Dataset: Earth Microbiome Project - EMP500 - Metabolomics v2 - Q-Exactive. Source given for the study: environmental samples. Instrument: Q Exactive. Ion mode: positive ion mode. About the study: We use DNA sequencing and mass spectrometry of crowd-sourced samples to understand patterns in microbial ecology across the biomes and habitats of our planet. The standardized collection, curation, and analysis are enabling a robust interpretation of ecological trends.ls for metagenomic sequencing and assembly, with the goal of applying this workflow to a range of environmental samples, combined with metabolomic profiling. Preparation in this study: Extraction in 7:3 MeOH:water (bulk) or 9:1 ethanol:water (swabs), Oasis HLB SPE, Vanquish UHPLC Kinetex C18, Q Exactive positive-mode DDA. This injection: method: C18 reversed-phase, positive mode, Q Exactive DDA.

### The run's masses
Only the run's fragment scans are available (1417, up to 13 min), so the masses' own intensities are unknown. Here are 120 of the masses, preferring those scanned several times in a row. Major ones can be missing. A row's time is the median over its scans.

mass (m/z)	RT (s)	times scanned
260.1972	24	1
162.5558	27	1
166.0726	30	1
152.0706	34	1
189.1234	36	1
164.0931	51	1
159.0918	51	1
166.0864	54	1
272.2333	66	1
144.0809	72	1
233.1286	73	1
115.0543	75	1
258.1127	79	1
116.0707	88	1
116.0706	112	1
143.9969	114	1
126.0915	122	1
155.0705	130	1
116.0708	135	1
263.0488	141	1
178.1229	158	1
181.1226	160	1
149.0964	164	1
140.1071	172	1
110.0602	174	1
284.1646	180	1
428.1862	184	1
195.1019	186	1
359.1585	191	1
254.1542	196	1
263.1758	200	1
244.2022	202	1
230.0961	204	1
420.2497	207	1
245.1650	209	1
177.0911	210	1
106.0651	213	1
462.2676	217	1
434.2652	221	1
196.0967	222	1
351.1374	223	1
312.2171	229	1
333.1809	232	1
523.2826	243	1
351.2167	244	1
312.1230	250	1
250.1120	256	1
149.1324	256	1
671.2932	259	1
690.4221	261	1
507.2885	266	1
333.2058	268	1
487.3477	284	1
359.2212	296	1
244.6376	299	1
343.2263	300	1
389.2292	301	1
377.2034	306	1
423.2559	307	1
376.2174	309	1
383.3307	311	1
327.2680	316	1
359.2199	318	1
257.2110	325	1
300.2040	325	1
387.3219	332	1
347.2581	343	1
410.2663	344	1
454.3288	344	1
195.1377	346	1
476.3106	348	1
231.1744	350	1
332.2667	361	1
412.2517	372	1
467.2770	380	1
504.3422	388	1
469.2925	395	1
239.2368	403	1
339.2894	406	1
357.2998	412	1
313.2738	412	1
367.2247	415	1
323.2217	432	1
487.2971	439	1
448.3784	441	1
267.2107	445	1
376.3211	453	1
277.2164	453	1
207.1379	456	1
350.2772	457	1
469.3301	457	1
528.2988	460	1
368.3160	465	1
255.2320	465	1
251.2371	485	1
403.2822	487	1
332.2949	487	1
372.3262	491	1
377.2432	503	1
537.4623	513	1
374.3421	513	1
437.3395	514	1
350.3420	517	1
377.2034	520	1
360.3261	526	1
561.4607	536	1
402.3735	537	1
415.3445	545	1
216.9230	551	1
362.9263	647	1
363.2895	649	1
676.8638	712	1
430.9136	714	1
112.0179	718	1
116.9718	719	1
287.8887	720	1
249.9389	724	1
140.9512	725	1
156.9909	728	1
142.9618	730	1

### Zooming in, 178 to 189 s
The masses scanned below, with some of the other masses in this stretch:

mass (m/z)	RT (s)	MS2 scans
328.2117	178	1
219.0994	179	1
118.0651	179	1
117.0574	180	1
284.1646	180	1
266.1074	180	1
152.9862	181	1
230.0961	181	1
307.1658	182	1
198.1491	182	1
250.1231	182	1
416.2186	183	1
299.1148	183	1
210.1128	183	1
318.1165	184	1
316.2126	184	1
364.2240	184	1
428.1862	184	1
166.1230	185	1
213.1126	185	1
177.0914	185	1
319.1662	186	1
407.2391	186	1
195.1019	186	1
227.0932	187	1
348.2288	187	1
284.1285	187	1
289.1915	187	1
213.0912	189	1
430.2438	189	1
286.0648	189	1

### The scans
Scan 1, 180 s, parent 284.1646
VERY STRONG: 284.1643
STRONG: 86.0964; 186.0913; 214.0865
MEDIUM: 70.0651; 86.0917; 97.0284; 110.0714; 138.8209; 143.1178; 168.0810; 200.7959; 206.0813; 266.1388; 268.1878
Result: Peaks explained: 214.0865 C13H12NO2+, 186.0913 C12H12NO+, 86.0964 C5H12N+. The ion is C18H22NO2+. Confidence 0.99.

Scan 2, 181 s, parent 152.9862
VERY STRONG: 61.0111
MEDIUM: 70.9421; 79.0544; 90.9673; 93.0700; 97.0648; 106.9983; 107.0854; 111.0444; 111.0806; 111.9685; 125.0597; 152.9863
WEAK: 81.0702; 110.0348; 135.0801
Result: Fragments: 106.9983 C3H7S2+, 90.9673 C2H3S2+, 61.0111 C2H5S+. Ion C4H9S3+, likely [M+H]+ of C4H8S3; structure open. Confidence 0.85.

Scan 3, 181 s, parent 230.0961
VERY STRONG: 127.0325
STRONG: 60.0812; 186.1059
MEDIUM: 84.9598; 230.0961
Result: Losses: CO2 (carbon dioxide) to 186.1059. Neutral formula C9H15N3O2S ([M+H]+); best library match Ergothioneine, SMILES C[N+](C)(C)C(Cc1c[nH]c(=S)[nH]1)C(=O)[O-]. Belongs to Organic acids and derivatives > Carboxylic acids and derivatives.

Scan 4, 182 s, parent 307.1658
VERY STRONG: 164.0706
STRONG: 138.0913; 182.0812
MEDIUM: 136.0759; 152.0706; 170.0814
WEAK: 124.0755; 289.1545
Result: Fragments: 182.0812 C9H12NO3+, 164.0706 C9H10NO2+, 152.0706 C8H10NO2+, 138.0913 C8H12NO+. The ion is C16H23N2O4+. Confidence 0.99.

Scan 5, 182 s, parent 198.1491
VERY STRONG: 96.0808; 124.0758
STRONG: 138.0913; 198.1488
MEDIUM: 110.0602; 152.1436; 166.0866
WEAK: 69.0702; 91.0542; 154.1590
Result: Peaks explained: 124.0758 C7H10NO+, 96.0808 C6H10N+. The ion is C11H20NO2+. Confidence 0.98.

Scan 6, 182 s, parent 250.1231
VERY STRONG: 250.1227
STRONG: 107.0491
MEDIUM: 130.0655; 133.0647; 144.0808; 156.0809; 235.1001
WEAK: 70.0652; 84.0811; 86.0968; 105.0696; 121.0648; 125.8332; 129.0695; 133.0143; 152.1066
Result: Assigned product ions: 156.0809 C11H10N+, 144.0808 C10H10N+, 133.0647 C9H9O+, 107.0491 C7H7O+. Ion C17H16NO+, likely [M+H]+ of C17H15NO; structure open. Confidence 0.77.

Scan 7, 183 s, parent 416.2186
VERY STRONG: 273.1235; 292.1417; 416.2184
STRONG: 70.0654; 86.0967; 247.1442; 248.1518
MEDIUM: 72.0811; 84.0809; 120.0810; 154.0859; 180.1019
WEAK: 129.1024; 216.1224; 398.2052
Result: Tentative composition C22H30N3O5+. This ion alone may not settle the call. Confidence 0.61.

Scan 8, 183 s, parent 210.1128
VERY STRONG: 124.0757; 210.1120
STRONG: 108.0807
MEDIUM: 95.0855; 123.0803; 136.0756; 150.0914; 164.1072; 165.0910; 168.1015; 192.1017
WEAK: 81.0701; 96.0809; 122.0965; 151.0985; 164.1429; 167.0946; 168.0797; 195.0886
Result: Ion C11H16NO3+, likely [M+H]+ of C11H15NO3; structure open. Confidence 0.75.

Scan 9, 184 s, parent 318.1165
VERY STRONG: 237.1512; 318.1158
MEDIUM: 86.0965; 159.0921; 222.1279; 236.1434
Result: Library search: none. Ranked ion formulas (unconfirmed): C17H20NO3S+, score 0.46. Fragments with one fitting formula: 86.0965 C5H12N+.

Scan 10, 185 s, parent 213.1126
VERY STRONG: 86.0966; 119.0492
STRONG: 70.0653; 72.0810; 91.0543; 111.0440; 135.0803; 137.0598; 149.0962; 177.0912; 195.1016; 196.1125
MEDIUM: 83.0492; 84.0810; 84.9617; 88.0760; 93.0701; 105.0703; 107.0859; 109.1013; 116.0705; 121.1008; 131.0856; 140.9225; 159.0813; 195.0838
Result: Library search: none. Formula: undetermined. Mass differences fit H2O to 195.1016, 2 H2O to 177.0912, 3 H2O to 159.0813, CH2O2 + H2O to 149.0962. Fragments with one fitting formula: 149.0962 C10H13O+, 111.0440 C6H7O2+, 91.0543 C7H7+, 72.0810 C4H10N+, 70.0653 C4H8N+. Often a marker: 91.0543 (benzyl or tropylium), 70.0653 (proline immonium); isomers are possible.

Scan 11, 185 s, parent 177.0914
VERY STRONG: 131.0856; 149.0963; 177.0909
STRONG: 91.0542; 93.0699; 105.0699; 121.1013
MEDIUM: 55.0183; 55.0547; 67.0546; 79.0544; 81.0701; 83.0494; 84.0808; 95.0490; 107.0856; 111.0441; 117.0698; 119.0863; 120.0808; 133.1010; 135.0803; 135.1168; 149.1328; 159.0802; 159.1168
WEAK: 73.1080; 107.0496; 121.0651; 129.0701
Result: The ion is C11H13O2+. Confidence 1.00.

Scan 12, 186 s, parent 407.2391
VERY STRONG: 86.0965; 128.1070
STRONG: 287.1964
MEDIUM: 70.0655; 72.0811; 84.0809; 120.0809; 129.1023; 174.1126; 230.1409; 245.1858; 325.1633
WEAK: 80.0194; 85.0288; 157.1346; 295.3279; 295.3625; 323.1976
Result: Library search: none. Ranked ion formulas (unconfirmed): C18H35N2O8+, score 0.71. Under C18H35N2O8+: fragment formulas: 287.1964 C14H27N2O4+, 245.1858 C12H25N2O3+, 129.1023 C6H13N2O+, 128.1070 C7H14NO+, 120.0809 C8H10N+, 86.0965 C5H12N+. Mass differences fit C6H10O5 to 245.1858.

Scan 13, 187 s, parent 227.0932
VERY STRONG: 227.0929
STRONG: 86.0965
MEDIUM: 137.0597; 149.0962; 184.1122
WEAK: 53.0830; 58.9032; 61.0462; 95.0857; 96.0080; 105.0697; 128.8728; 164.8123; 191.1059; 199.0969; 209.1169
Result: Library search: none. Formula: undetermined. Fragments with one fitting formula: 149.0962 C10H13O+, 105.0697 C8H9+, 95.0857 C7H11+, 86.0965 C5H12N+. Often a marker: 86.0965 (leucine or isoleucine immonium); isomers are possible.

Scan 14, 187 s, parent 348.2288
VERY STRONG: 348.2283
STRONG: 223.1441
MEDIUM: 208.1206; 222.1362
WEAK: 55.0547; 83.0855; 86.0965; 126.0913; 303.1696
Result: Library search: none. Ranked ion formulas (unconfirmed): C19H30N3O3+, score 0.59. Top candidate: [M+H]+ of C19H29N3O3. Under C19H30N3O3+: fragment formulas: 303.1696 C17H23N2O3+, 223.1441 C12H19N2O2+, 126.0913 C7H12NO+, 86.0965 C5H12N+, 83.0855 C6H11+, 55.0547 C4H7+.

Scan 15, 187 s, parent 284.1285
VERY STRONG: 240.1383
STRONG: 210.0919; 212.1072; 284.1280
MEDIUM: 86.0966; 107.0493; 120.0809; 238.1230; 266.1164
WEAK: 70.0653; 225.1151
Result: Fragment formulas: 240.1383 C16H18NO+, 212.1072 C14H14NO+. The ion is C17H18NO3+. Confidence 0.98.

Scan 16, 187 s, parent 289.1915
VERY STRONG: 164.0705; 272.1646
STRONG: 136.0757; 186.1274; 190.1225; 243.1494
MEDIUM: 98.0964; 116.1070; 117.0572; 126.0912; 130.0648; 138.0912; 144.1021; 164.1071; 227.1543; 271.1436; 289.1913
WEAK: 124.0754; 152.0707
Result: Assigned product ions: 272.1646 C17H22NO2+, 190.1225 C12H16NO+, 186.1274 C13H16N+, 164.0705 C9H10NO2+. The ion is C17H25N2O2+. Confidence 0.97.

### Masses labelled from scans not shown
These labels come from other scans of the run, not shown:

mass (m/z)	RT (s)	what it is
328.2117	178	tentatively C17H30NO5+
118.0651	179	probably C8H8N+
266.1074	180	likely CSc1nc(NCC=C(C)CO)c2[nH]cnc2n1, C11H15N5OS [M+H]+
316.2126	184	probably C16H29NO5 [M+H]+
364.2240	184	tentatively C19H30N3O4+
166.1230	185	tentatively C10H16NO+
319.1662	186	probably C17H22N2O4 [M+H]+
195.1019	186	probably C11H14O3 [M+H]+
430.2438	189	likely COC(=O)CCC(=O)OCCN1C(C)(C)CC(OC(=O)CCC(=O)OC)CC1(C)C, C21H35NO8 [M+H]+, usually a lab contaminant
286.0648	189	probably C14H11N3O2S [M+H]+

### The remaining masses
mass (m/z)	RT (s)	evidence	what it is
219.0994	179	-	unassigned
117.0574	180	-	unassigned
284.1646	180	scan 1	C18H22NO2+
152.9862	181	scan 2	probably C4H8S3 [M+H]+
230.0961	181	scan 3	putatively Ergothioneine, C9H15N3O2S [M+H]+
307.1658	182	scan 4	C16H23N2O4+
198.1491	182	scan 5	C11H20NO2+
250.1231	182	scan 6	probably C17H15NO [M+H]+
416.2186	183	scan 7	tentatively C22H30N3O5+
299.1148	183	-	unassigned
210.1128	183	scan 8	probably C11H15NO3 [M+H]+
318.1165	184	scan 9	unassigned
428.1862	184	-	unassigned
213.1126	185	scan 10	unassigned
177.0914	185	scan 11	C11H13O2+
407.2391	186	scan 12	unassigned
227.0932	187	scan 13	unassigned
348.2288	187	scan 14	unassigned
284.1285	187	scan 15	C17H18NO3+
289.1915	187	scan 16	C17H25N2O2+
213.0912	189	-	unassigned